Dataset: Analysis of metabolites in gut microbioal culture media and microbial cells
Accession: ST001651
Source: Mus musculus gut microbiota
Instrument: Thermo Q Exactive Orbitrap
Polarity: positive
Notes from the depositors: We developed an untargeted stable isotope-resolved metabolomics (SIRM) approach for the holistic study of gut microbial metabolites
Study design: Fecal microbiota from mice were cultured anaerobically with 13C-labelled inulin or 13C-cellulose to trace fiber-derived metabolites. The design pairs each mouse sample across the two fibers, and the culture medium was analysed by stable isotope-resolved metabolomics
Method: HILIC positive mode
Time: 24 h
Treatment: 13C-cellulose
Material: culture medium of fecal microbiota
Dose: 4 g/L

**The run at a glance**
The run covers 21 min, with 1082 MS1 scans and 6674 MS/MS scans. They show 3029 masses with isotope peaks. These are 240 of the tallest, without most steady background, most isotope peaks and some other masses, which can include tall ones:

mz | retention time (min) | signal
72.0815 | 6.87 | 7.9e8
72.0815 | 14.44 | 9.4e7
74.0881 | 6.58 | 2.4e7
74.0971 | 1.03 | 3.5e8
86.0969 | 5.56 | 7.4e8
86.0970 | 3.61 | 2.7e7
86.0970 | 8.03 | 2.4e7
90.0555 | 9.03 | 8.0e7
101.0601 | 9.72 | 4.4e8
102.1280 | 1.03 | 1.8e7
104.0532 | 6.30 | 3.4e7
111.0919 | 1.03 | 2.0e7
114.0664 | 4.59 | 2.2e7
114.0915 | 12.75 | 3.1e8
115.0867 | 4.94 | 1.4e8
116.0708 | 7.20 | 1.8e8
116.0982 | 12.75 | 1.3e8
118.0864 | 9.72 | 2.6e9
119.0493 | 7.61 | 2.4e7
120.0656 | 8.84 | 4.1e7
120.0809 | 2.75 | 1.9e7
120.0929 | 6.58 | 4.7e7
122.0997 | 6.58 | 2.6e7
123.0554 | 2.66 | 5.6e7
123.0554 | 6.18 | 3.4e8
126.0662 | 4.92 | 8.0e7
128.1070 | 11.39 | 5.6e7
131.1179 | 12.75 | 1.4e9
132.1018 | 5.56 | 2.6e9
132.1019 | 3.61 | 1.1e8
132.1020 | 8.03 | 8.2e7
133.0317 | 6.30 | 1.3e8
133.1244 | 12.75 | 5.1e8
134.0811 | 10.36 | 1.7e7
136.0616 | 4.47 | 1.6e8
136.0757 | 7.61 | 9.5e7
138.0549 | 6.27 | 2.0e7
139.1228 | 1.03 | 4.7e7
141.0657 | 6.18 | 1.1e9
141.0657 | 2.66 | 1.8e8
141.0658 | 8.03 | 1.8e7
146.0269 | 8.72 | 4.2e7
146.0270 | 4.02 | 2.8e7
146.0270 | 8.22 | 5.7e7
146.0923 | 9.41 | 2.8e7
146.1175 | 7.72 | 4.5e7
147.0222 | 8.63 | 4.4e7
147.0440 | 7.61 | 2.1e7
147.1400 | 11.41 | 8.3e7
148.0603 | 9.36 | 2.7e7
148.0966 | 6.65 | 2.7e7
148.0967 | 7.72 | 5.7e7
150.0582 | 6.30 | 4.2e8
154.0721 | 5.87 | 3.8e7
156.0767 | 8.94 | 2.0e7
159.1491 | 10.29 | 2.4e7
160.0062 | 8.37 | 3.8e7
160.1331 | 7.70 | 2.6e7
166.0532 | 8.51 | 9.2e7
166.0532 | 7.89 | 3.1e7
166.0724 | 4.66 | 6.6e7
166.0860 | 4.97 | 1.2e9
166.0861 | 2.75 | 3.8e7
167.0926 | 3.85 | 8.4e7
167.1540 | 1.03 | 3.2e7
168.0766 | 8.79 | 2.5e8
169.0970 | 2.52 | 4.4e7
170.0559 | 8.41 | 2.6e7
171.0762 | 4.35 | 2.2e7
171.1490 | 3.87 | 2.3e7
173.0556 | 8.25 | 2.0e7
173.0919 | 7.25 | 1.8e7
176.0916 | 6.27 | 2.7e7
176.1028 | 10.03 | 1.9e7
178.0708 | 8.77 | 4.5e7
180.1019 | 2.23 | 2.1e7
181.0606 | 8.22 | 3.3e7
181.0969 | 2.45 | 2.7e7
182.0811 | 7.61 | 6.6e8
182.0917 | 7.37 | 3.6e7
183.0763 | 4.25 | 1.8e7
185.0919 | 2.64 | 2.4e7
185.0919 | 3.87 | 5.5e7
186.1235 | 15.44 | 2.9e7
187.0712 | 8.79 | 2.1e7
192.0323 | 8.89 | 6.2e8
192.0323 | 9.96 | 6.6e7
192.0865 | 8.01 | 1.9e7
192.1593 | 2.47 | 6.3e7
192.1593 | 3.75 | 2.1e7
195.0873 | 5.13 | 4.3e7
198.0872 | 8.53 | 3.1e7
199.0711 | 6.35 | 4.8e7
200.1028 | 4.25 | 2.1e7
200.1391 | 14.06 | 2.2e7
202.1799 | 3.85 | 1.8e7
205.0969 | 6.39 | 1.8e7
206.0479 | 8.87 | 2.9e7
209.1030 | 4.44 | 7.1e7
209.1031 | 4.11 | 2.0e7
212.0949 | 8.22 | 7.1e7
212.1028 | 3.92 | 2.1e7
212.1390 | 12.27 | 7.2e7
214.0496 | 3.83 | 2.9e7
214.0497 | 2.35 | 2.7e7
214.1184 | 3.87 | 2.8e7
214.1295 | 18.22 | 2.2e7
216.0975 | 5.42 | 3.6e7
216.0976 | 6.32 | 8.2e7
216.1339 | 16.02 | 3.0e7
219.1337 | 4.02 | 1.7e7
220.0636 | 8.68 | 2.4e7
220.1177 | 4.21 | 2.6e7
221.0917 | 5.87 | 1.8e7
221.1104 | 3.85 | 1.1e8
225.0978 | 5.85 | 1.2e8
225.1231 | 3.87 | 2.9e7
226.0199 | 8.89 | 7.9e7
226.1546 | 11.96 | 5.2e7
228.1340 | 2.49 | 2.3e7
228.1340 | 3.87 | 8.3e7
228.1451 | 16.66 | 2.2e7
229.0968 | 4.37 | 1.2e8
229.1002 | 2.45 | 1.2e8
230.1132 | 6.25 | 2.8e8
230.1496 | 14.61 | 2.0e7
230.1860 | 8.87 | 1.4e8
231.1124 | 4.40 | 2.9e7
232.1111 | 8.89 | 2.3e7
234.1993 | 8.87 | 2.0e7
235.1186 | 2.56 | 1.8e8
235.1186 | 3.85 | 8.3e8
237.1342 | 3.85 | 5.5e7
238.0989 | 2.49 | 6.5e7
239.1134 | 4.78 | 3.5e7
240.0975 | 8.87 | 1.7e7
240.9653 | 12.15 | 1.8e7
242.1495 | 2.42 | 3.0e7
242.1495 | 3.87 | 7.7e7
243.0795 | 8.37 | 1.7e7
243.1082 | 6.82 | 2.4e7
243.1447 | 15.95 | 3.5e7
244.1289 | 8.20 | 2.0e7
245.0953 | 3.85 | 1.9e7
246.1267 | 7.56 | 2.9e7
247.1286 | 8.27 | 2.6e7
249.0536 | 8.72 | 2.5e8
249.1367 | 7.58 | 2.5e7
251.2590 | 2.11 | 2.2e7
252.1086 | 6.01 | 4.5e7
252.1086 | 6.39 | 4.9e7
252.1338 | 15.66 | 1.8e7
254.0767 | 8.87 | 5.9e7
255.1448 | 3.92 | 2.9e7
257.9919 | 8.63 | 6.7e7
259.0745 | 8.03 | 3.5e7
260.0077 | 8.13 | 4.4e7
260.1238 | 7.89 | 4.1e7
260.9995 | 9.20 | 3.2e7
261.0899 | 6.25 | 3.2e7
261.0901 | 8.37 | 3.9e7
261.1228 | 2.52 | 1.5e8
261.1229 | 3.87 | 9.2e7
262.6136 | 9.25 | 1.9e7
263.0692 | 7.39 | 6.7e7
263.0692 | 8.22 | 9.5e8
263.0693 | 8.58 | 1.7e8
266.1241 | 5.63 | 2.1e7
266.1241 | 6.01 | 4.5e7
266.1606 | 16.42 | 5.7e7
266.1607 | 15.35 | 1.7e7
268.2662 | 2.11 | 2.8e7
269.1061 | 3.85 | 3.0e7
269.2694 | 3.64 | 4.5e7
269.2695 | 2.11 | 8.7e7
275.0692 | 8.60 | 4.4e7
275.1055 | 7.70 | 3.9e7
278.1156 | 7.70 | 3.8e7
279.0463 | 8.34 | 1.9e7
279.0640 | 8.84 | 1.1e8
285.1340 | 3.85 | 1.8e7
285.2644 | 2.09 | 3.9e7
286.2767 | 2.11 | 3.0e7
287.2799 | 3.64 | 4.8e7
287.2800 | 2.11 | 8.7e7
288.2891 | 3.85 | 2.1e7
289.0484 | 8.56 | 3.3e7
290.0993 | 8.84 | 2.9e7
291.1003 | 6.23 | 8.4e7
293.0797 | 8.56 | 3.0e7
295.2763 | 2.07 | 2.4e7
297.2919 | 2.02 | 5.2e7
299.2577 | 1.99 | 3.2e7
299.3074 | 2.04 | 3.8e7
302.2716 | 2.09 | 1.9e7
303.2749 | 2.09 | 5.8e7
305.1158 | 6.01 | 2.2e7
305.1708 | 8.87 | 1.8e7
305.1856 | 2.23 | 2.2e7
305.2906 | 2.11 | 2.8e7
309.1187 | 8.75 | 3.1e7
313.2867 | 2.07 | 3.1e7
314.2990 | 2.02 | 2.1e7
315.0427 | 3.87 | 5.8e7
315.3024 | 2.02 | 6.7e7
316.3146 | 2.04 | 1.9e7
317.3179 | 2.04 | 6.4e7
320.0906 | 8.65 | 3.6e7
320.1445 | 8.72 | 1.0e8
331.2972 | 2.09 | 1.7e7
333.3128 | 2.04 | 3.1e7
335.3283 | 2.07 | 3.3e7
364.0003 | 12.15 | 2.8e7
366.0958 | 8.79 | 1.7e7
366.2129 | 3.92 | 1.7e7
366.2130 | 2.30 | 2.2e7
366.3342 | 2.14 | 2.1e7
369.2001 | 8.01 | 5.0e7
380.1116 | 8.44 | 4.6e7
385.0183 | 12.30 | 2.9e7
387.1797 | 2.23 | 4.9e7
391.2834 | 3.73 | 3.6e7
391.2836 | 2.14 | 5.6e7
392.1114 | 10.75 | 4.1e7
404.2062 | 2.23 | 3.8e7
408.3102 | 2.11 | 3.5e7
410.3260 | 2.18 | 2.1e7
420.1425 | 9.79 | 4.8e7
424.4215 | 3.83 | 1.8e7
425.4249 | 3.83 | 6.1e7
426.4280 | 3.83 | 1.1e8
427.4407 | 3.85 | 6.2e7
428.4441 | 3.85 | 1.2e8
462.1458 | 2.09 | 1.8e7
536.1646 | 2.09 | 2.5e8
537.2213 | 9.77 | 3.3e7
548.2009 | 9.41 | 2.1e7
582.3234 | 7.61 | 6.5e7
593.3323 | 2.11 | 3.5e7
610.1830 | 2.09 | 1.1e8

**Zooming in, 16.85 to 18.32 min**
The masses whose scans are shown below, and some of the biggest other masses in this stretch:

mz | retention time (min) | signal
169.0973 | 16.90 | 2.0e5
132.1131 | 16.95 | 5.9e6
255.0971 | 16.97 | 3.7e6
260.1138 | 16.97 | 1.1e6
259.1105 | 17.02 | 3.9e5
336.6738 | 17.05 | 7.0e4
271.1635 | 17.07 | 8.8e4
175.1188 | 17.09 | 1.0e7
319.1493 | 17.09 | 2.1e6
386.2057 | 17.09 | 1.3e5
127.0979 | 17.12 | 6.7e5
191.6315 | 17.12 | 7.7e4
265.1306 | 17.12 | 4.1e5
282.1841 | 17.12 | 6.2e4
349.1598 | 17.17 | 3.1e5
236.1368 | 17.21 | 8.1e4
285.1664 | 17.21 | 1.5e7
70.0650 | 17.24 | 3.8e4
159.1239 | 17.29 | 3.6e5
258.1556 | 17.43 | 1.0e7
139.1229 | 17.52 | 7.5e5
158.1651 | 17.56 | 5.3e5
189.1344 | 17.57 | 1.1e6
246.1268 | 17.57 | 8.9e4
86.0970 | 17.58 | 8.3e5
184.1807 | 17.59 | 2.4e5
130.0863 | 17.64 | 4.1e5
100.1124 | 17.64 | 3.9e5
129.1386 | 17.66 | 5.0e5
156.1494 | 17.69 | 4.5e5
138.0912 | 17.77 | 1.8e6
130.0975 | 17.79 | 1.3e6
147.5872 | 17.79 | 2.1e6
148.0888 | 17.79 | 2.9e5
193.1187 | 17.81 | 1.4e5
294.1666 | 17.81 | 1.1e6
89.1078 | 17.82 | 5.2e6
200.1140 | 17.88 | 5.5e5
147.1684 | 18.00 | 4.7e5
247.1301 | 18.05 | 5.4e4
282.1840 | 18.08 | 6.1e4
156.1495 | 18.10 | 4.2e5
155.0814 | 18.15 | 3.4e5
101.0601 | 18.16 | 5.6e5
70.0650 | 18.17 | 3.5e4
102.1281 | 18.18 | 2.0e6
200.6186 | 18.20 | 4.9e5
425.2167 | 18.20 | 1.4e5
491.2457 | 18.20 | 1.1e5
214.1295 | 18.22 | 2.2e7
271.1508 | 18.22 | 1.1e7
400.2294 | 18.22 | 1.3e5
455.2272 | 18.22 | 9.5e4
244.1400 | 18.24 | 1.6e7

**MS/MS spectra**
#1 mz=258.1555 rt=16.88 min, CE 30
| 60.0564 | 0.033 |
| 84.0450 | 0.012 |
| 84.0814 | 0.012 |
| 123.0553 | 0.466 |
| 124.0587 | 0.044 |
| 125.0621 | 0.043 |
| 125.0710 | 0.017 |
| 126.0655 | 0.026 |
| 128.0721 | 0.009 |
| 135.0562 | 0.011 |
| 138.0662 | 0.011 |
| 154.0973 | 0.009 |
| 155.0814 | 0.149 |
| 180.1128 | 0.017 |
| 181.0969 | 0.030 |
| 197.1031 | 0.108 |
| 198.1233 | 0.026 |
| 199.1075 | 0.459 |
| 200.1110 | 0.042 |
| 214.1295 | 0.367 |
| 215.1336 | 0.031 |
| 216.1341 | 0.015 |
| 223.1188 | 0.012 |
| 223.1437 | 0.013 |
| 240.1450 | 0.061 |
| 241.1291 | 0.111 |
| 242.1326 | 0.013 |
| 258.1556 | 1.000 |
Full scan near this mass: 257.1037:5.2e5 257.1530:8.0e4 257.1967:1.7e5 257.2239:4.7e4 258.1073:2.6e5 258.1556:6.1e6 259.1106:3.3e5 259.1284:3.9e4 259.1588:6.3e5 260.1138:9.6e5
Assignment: C10H20N5O3+; most likely C10H19N5O3 as [M+H]+. No structure assigned.
Peaks:
  123.0553 = C6H7N2O+
  126.0655 = C5H8N3O+
  155.0814 = C7H11N2O2+
  181.0969 = C9H13N2O2+ (loss of CH7N3O)
  197.1031 = C8H13N4O2+ (loss of C2H7NO)
  198.1233 = C9H16N3O2+ (loss of CH4N2O)
  199.1075 = C9H15N2O3+ (loss of CH5N3)
  214.1295 = C8H16N5O2+ (loss of C2H4O)
  240.1450 = C10H18N5O2+ (loss of H2O)
  241.1291 = C10H17N4O3+ (loss of NH3)
  258.1556 = C10H20N5O3+ precursor
Structure candidates for C10H19N5O3 [M+H]+, most likely first:
  0.14 CC(O)C1NC(=O)C(CCCNC(=N)N)NC1=O (in silico)
  0.86 something else

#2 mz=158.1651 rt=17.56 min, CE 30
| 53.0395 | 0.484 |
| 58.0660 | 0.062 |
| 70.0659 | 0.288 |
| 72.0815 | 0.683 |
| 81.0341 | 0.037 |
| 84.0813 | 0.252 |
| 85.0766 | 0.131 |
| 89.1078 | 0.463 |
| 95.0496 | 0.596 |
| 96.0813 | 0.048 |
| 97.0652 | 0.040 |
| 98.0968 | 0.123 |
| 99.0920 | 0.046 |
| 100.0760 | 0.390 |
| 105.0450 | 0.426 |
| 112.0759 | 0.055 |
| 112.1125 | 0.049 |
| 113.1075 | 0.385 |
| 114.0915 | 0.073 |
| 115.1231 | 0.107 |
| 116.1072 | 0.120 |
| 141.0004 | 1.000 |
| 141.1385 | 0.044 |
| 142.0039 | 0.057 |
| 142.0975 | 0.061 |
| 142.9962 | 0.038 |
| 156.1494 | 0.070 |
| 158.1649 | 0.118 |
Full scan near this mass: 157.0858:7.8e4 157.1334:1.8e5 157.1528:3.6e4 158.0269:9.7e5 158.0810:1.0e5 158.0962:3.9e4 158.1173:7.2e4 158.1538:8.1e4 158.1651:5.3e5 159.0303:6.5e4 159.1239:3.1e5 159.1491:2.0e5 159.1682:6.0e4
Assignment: Ion formula C8H20N3+; adduct and structure open. The spectrum may be mixed.
Peaks:
  53.0395 = C4H5+
  58.0660 = C3H8N+
  70.0659 = C4H8N+ (loss of C4H12N2)
  72.0815 = C4H10N+ (loss of C4H10N2)
  84.0813 = C5H10N+ (loss of C3H10N2)
  85.0766 = C4H9N2+ (loss of C4H11N)
  89.1078 = C4H13N2+ (loss of C4H7N)
  98.0968 = C6H12N+ (loss of C2H8N2)
  99.0920 = C5H11N2+ (loss of C3H9N)
  112.1125 = C7H14N+ (loss of CH6N2)
  113.1075 = C6H13N2+ (loss of C2H7N)
  115.1231 = C6H15N2+ (loss of C2H5N)
  141.1385 = C8H17N2+ (loss of NH3)
  158.1649 = C8H20N3+ precursor

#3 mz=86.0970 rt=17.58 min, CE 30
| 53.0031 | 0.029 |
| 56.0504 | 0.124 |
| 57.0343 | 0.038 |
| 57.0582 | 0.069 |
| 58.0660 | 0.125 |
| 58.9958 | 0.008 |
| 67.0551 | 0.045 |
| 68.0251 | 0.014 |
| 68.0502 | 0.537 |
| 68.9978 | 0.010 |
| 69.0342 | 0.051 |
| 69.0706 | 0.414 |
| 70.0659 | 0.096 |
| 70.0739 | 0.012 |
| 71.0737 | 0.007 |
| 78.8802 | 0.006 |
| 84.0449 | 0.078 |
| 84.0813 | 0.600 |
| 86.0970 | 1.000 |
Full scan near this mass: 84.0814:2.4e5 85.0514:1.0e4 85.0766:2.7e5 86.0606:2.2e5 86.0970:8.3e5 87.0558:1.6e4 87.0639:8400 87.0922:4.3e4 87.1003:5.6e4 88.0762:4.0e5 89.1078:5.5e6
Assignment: C5H12N+; most likely C5H11N as [M+H]+. No structure assigned.

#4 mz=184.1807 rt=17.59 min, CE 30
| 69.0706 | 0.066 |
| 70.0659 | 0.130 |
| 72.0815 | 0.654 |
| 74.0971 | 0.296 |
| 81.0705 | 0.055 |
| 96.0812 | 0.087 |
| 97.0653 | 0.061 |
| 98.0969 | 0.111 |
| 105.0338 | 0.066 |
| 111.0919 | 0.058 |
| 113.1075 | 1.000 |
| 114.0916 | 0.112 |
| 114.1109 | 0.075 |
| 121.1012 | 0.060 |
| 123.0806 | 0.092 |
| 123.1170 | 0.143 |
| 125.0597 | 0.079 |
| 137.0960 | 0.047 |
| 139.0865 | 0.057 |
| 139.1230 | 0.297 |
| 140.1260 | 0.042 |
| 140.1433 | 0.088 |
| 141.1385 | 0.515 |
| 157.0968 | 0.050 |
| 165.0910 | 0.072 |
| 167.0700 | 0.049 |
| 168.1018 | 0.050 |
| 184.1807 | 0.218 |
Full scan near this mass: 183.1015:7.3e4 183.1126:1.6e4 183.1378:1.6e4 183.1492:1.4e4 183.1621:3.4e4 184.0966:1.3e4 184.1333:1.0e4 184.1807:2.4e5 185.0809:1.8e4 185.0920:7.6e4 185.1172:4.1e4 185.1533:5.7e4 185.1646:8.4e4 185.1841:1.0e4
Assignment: C10H22N3+; most likely C10H21N3 as [M+H]+. No structure assigned.
Peaks:
  69.0706 = C5H9+
  70.0659 = C4H8N+
  72.0815 = C4H10N+
  74.0971 = C4H12N+
  81.0705 = C6H9+
  96.0812 = C6H10N+ (loss of C4H12N2)
  98.0969 = C6H12N+ (loss of C4H10N2)
  111.0919 = C6H11N2+ (loss of C4H11N)
  113.1075 = C6H13N2+ (loss of C4H9N)
  123.1170 = C9H15+ (loss of CH7N3)
  139.1230 = C8H15N2+ (loss of C2H7N)
  140.1433 = C9H18N+ (loss of CH4N2)
  141.1385 = C8H17N2+ (loss of C2H5N)
  184.1807 = C10H22N3+ precursor

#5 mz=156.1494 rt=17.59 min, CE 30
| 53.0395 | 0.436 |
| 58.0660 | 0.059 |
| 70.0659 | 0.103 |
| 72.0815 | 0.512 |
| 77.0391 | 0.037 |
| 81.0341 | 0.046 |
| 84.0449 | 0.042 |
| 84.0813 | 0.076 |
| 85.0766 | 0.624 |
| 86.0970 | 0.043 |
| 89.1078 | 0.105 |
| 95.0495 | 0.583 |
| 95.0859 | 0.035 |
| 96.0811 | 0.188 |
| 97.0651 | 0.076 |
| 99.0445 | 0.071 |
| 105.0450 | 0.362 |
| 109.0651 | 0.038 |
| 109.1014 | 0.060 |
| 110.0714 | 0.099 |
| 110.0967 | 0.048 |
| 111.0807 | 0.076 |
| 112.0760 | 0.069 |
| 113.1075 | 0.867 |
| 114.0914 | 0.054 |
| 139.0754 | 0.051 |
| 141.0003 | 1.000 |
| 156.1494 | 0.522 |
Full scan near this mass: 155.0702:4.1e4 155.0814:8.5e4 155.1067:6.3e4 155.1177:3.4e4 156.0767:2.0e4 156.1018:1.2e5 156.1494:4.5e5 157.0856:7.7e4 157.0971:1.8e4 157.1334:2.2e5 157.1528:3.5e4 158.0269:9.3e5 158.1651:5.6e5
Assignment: Best ion formula, uncertain: C8H18N3+.
Peaks:
  53.0395 = C4H5+
  58.0660 = C3H8N+ (loss of C5H10N2)
  70.0659 = C4H8N+ (loss of C4H10N2)
  72.0815 = C4H10N+ (loss of C4H8N2)
  84.0813 = C5H10N+ (loss of C3H8N2)
  85.0766 = C4H9N2+ (loss of C4H9N)
  86.0970 = C5H12N+ (loss of C3H6N2)
  89.1078 = C4H13N2+ (loss of C4H5N)
  96.0811 = C6H10N+ (loss of C2H8N2)
  110.0967 = C7H12N+ (loss of CH6N2)
  113.1075 = C6H13N2+ (loss of C2H5N)
  156.1494 = C8H18N3+ precursor

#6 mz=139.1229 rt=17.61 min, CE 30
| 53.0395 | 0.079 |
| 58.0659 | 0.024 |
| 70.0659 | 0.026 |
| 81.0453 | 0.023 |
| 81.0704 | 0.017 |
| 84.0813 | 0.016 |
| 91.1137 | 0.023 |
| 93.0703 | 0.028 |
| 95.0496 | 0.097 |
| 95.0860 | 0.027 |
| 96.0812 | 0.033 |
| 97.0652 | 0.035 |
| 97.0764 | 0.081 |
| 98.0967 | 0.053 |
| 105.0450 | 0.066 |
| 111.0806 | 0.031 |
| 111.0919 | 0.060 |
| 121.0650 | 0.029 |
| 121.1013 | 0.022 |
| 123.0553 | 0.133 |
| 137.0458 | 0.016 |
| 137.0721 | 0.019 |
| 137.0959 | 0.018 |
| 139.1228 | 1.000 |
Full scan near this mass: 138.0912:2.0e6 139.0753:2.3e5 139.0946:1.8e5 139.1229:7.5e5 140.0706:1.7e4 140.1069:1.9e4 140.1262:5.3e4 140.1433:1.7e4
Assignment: Best ion formula, uncertain: C8H15N2+.

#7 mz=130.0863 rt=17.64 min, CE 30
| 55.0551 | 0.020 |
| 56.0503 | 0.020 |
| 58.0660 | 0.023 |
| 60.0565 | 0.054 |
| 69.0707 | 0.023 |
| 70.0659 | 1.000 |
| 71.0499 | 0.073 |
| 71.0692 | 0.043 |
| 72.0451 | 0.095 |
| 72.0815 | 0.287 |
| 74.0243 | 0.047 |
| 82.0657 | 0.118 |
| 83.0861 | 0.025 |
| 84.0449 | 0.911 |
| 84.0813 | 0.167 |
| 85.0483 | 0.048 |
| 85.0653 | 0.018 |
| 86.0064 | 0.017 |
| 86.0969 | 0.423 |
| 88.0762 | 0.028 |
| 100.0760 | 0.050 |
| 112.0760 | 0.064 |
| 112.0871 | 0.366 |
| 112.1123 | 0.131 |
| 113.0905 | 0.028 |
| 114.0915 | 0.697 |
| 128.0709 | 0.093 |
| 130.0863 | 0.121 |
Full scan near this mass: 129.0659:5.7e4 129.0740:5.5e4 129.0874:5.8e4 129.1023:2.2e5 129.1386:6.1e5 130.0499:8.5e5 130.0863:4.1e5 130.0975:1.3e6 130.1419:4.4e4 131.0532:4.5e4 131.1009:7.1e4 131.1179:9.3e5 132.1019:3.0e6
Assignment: C6H12NO2+; most likely C6H11NO2 as [M+H]+. No structure assigned. The spectrum may be mixed.
Peaks:
  70.0659 = C4H8N+ (loss of C2H4O2)
  71.0499 = C4H7O+ (loss of C2H5NO)
  72.0451 = C3H6NO+ (loss of C3H6O)
  72.0815 = C4H10N+ (loss of C2H2O2)
  74.0243 = C2H4NO2+ (loss of C4H8)
  82.0657 = C5H8N+ (loss of CH4O2)
  84.0449 = C4H6NO+ (loss of C2H6O)
  84.0813 = C5H10N+ (loss of CH2O2)
  86.0969 = C5H12N+ (loss of CO2)
  100.0760 = C5H10NO+ (loss of CH2O)
  112.0760 = C6H10NO+ (loss of H2O)
  130.0863 = C6H12NO2+ precursor

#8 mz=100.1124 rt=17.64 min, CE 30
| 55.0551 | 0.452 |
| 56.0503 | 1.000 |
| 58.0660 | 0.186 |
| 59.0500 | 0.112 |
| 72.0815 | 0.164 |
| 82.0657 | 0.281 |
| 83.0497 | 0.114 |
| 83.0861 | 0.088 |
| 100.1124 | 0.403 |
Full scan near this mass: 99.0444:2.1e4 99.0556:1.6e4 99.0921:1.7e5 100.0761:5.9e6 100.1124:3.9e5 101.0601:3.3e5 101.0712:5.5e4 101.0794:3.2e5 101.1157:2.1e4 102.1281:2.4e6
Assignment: C6H14N+; most likely C6H13N as [M+H]+. No structure assigned. The spectrum may be mixed.
Peaks:
  55.0551 = C4H7+ (loss of C2H7N)
  56.0503 = C3H6N+ (loss of C3H8)
  58.0660 = C3H8N+ (loss of C3H6)
  72.0815 = C4H10N+ (loss of C2H4)
  83.0861 = C6H11+ (loss of NH3)
  100.1124 = C6H14N+ precursor

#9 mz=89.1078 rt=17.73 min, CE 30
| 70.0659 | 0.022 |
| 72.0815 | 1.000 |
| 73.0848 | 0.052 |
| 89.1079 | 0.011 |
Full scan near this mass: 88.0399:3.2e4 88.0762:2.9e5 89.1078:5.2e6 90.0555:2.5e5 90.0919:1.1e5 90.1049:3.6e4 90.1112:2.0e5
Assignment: C4H13N2+; most likely C4H12N2 as [M+H]+. No structure assigned. Likely class: Organonitrogen compounds.
Peaks:
  72.0815 = C4H10N+ (loss of NH3)
  89.1079 = C4H13N2+ precursor
Structure candidates for C4H12N2 [M+H]+, most likely first:
  0.16 Putrescine, NCCCCN
  0.05 1,1-Dimethylethylenediamine, CN(C)CCN
  0.03 N-Ethylethylenediamine, CCNCCN
  0.76 something else

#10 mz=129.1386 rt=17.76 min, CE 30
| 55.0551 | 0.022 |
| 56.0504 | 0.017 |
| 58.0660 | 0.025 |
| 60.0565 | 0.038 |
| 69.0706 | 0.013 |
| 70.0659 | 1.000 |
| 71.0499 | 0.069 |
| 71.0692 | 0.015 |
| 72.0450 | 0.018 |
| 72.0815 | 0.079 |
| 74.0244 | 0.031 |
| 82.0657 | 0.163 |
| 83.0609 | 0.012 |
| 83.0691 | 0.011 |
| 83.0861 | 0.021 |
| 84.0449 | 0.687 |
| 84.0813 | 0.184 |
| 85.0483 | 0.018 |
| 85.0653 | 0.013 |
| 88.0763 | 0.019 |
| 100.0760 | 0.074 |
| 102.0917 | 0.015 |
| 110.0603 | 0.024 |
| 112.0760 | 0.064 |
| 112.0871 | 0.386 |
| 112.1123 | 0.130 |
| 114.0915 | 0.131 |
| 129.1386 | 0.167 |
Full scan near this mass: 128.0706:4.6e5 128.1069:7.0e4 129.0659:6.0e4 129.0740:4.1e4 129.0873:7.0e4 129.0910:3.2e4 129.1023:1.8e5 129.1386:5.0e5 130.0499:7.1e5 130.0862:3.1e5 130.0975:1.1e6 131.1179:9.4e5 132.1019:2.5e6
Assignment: C7H17N2+; most likely C7H16N2 as [M+H]+. No structure assigned.

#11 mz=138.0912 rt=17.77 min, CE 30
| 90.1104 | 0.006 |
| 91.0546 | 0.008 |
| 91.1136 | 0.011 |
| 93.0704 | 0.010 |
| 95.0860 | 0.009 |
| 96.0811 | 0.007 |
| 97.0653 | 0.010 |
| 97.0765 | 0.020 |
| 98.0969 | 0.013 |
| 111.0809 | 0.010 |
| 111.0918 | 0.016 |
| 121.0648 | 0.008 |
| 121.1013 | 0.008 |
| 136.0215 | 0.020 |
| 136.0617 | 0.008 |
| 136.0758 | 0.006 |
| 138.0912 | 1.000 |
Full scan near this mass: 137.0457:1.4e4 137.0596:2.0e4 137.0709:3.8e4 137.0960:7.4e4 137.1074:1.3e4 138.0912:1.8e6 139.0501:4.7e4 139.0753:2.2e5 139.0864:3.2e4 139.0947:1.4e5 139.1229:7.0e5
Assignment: Ion formula C8H12NO+; adduct and structure open.

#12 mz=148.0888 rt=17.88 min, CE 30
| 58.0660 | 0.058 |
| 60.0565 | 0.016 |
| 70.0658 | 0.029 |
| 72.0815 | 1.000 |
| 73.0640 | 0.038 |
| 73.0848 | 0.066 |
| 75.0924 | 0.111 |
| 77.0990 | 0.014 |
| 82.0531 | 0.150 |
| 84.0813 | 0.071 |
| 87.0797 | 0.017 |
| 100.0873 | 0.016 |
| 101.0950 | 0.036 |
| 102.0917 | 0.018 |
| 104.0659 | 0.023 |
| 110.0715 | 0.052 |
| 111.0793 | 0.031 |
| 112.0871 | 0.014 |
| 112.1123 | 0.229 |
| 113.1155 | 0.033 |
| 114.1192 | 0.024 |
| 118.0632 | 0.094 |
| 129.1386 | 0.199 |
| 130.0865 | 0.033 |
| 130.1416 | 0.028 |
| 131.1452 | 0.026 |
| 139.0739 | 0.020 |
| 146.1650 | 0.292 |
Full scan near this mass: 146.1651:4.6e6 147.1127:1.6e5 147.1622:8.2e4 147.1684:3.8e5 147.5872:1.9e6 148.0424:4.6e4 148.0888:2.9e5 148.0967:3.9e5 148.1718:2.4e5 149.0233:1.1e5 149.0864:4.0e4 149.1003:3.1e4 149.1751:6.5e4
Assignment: By mass alone: 112.1123 C7H14N+, 84.0813 C5H10N+, 72.0815 C4H10N+, 58.0660 C3H8N+. No formula scored well. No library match. The spectrum may be mixed.

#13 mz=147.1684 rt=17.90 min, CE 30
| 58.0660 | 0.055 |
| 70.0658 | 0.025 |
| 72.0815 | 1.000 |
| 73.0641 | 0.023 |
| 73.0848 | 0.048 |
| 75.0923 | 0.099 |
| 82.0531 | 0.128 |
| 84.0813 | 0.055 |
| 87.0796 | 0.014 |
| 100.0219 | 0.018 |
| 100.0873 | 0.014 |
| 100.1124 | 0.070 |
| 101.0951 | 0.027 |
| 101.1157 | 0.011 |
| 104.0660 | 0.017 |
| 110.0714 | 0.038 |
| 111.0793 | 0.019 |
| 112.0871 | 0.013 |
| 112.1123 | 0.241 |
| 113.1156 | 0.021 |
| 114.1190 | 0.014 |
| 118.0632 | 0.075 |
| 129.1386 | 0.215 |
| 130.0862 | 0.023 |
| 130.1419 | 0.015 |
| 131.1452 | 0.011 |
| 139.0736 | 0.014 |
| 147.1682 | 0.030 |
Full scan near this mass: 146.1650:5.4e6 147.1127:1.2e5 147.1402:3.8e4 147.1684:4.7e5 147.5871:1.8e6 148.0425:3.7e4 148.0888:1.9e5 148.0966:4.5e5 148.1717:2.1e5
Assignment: [M+H]+ of C7H19N3, probably spermidine, NCCCCNCCCN. Likely class: Organonitrogen compounds. What was isolated is the M+1 isotope of that ion. The spectrum may be mixed.

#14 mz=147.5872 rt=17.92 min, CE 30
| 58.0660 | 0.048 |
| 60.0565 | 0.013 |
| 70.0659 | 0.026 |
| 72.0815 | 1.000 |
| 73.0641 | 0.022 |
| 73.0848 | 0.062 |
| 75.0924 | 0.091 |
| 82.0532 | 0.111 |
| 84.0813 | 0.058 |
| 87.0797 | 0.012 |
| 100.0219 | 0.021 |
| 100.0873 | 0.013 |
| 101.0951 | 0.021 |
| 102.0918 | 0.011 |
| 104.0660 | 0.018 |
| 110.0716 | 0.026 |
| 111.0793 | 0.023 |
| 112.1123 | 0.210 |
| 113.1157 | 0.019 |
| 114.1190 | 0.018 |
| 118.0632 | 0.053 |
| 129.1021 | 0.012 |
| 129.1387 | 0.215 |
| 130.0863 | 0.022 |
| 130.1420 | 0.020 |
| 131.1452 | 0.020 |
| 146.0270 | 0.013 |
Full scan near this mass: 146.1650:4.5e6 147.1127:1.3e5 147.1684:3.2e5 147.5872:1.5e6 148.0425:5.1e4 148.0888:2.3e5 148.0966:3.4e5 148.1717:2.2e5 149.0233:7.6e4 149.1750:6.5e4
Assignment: No formula scored well. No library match.

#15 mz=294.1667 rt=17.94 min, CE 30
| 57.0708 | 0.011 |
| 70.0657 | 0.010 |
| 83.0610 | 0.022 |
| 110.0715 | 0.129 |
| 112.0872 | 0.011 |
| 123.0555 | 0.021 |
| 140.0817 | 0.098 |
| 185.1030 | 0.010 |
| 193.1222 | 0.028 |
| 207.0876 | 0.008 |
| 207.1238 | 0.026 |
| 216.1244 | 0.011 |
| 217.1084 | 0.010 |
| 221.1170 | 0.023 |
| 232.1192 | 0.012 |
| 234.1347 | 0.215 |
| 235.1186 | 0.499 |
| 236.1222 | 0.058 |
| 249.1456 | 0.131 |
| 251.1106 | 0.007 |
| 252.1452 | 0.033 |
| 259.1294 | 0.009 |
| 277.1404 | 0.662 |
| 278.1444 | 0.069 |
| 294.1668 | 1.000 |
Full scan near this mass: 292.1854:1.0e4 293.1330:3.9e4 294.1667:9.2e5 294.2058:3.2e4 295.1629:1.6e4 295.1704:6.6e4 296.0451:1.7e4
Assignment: C12H20N7O2+; most likely C12H19N7O2 as [M+H]+. No structure assigned.
Peaks:
  110.0715 = C5H8N3+
  140.0817 = C6H10N3O+
  234.1347 = C11H16N5O+ (loss of CH4N2O)
  235.1186 = C11H15N4O2+ (loss of CH5N3)
  249.1456 = C11H17N6O+ (loss of CH3NO)
  252.1452 = C11H18N5O2+ (loss of CH2N2)
  277.1404 = C12H17N6O2+ (loss of NH3)
  294.1668 = C12H20N7O2+ precursor
Structure candidates for C12H19N7O2 [M+H]+, most likely first:
  0.20 N=C(N)NCCCC1NC(=O)C(Cc2cnc[nH]2)NC1=O (in silico)
  0.80 something else

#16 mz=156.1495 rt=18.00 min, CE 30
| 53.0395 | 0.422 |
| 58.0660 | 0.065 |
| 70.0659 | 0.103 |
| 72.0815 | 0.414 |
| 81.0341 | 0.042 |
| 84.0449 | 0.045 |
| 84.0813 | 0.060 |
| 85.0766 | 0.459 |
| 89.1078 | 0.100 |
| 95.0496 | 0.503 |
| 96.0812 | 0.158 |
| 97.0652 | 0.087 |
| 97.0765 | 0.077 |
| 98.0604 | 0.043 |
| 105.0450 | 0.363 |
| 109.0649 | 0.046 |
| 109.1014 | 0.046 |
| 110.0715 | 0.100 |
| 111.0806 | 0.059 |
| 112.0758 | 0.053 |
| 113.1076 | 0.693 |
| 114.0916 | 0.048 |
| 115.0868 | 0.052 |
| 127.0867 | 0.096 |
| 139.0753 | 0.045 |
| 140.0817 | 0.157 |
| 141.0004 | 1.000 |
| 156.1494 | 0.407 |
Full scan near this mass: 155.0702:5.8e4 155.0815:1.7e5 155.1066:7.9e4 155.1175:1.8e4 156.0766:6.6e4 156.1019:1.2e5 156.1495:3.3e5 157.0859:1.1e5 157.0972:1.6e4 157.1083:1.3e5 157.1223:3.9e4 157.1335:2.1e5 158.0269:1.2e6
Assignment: Best ion formula, uncertain: C8H18N3+.
Peaks:
  53.0395 = C4H5+
  58.0660 = C3H8N+ (loss of C5H10N2)
  70.0659 = C4H8N+ (loss of C4H10N2)
  72.0815 = C4H10N+ (loss of C4H8N2)
  84.0813 = C5H10N+ (loss of C3H8N2)
  85.0766 = C4H9N2+ (loss of C4H9N)
  89.1078 = C4H13N2+ (loss of C4H5N)
  96.0812 = C6H10N+ (loss of C2H8N2)
  97.0765 = C5H9N2+ (loss of C3H9N)
  113.1076 = C6H13N2+ (loss of C2H5N)
  156.1494 = C8H18N3+ precursor

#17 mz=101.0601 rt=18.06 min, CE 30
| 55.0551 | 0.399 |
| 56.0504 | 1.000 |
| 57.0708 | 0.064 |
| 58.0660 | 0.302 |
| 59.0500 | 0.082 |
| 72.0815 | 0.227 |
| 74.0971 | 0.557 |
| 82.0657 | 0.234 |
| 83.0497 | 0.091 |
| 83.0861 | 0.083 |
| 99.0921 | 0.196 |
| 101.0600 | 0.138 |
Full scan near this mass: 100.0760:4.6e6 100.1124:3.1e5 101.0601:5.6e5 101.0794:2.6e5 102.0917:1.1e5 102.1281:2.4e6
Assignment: C5H9O2+; most likely C5H8O2 as [M+H]+. No structure assigned.

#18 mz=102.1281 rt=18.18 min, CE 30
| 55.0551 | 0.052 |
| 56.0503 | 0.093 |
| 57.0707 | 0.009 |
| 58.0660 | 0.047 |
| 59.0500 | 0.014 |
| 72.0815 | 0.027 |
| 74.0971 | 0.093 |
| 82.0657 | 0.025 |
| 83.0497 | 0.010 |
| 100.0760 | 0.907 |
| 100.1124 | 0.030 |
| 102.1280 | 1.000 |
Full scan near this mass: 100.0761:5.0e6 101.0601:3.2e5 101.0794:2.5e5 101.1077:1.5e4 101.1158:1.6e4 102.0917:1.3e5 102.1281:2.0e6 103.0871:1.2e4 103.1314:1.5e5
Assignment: Best ion formula, uncertain: C6H16N+.

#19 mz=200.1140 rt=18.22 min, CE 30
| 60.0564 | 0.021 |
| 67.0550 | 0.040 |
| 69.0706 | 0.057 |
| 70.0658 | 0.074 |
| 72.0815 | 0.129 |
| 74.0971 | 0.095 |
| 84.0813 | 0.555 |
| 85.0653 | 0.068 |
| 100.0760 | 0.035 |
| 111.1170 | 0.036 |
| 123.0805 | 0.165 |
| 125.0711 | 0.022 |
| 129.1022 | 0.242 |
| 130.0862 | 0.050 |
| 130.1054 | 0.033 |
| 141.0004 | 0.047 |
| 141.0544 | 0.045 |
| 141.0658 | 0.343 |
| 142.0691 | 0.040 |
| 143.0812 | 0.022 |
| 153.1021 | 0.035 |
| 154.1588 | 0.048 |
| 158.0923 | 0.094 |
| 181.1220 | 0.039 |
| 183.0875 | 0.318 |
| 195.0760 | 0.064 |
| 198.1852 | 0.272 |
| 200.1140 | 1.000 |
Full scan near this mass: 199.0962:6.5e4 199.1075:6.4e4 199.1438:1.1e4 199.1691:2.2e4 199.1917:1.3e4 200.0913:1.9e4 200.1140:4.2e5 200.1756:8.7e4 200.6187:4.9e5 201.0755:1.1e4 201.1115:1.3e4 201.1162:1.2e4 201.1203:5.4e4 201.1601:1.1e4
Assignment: C7H14N5O2+; most likely C7H13N5O2 as [M+H]+. No structure assigned. The spectrum may be mixed.
Peaks:
  70.0658 = C4H8N+
  72.0815 = C4H10N+
  74.0971 = C4H12N+
  84.0813 = C5H10N+
  100.0760 = C5H10NO+
  129.1022 = C6H13N2O+ (loss of CHN3O)
  141.0658 = C6H9N2O2+ (loss of CH5N3)
  158.0923 = C6H12N3O2+ (loss of CH2N2)
  183.0875 = C7H11N4O2+ (loss of NH3)
  200.1140 = C7H14N5O2+ precursor

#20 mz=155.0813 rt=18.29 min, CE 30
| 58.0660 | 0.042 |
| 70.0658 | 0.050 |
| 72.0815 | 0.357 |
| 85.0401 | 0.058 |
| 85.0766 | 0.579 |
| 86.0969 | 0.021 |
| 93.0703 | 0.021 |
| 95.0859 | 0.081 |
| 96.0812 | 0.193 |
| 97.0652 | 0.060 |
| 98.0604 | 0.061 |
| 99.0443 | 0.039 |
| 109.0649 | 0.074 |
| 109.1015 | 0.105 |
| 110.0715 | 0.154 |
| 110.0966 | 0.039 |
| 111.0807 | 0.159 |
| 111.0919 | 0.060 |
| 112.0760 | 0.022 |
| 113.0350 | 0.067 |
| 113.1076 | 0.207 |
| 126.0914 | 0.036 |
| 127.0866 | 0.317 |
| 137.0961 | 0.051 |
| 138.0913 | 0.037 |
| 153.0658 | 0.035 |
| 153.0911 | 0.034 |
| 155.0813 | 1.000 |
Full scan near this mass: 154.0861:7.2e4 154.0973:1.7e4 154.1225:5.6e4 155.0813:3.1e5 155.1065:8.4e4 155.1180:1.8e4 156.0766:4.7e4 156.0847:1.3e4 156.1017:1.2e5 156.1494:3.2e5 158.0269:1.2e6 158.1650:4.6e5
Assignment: C7H11N2O2+; most likely C7H10N2O2 as [M+H]+. No structure assigned.
Peaks:
  58.0660 = C3H8N+ (loss of C4H3NO2)
  70.0658 = C4H8N+ (loss of C3H3NO2)
  72.0815 = C4H10N+ (loss of C3HNO2)
  85.0401 = C3H5N2O+ (loss of C4H6O)
  85.0766 = C4H9N2+ (loss of C3H2O2)
  96.0812 = C6H10N+ (loss of CHNO2)
  97.0652 = C6H9O+ (loss of CH2N2O)
  98.0604 = C5H8NO+ (loss of C2H3NO)
  99.0443 = C5H7O2+ (loss of C2H4N2)
  111.0919 = C6H11N2+ (loss of CO2)
  113.0350 = C4H5N2O2+ (loss of C3H6)
  127.0866 = C6H11N2O+ (loss of CO)
  155.0813 = C7H11N2O2+ precursor

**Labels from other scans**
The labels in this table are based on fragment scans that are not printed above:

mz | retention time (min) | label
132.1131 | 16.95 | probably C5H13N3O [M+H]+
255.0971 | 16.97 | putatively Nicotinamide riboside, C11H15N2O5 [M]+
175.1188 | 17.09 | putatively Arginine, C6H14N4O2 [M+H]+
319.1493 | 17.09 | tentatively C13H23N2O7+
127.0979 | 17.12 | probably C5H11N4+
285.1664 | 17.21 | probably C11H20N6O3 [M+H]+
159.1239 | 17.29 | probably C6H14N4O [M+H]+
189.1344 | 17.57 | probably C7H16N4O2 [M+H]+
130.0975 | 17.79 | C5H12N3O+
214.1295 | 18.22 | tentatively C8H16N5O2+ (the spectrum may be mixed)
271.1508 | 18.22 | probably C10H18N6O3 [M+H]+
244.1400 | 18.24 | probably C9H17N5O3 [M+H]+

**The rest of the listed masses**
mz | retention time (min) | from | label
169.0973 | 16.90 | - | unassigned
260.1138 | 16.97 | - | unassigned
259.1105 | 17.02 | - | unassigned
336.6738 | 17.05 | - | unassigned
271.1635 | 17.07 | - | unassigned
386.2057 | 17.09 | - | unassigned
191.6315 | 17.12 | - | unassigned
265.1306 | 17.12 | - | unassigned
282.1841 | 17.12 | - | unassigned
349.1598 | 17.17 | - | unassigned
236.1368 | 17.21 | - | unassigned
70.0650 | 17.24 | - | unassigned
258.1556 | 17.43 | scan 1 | probably C10H19N5O3 [M+H]+
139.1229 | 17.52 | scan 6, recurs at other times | tentatively C8H15N2+ (perhaps background, or a peak's tail)
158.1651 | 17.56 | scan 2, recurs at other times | C8H20N3+ (the spectrum may be mixed) (perhaps background, or a peak's tail)
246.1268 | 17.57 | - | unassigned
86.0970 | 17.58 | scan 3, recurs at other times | probably C5H11N [M+H]+ (perhaps background, or a peak's tail)
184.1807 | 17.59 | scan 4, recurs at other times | probably C10H21N3 [M+H]+ (perhaps background, or a peak's tail)
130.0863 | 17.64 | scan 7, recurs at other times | probably C6H11NO2 [M+H]+ (the spectrum may be mixed) (perhaps background, or a peak's tail)
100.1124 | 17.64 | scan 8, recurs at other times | probably C6H13N [M+H]+ (the spectrum may be mixed) (perhaps background, or a peak's tail)
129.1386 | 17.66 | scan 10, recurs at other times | probably C7H16N2 [M+H]+ (perhaps background, or a peak's tail)
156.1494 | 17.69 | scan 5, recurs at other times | tentatively C8H18N3+ (perhaps background, or a peak's tail)
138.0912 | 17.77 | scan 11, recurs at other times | probably C8H12NO+ (perhaps background, or a peak's tail)
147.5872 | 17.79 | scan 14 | unassigned
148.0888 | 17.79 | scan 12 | unassigned
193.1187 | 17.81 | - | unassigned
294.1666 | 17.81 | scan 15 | probably C12H19N7O2 [M+H]+
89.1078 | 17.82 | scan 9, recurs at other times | probably C4H12N2 [M+H]+ (perhaps background, or a peak's tail)
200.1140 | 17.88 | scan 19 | probably C7H13N5O2 [M+H]+ (the spectrum may be mixed)
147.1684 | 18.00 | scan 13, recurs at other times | perhaps an isotope peak of C7H20N3+ (perhaps background, or a peak's tail)
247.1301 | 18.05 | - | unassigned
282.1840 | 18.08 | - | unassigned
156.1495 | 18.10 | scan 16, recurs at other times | tentatively C8H18N3+ (perhaps background, or a peak's tail)
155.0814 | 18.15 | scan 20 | probably C7H10N2O2 [M+H]+
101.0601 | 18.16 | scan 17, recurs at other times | probably C5H8O2 [M+H]+ (perhaps background, or a peak's tail)
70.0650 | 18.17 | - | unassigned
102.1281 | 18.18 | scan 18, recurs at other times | tentatively C6H16N+ (perhaps background, or a peak's tail)
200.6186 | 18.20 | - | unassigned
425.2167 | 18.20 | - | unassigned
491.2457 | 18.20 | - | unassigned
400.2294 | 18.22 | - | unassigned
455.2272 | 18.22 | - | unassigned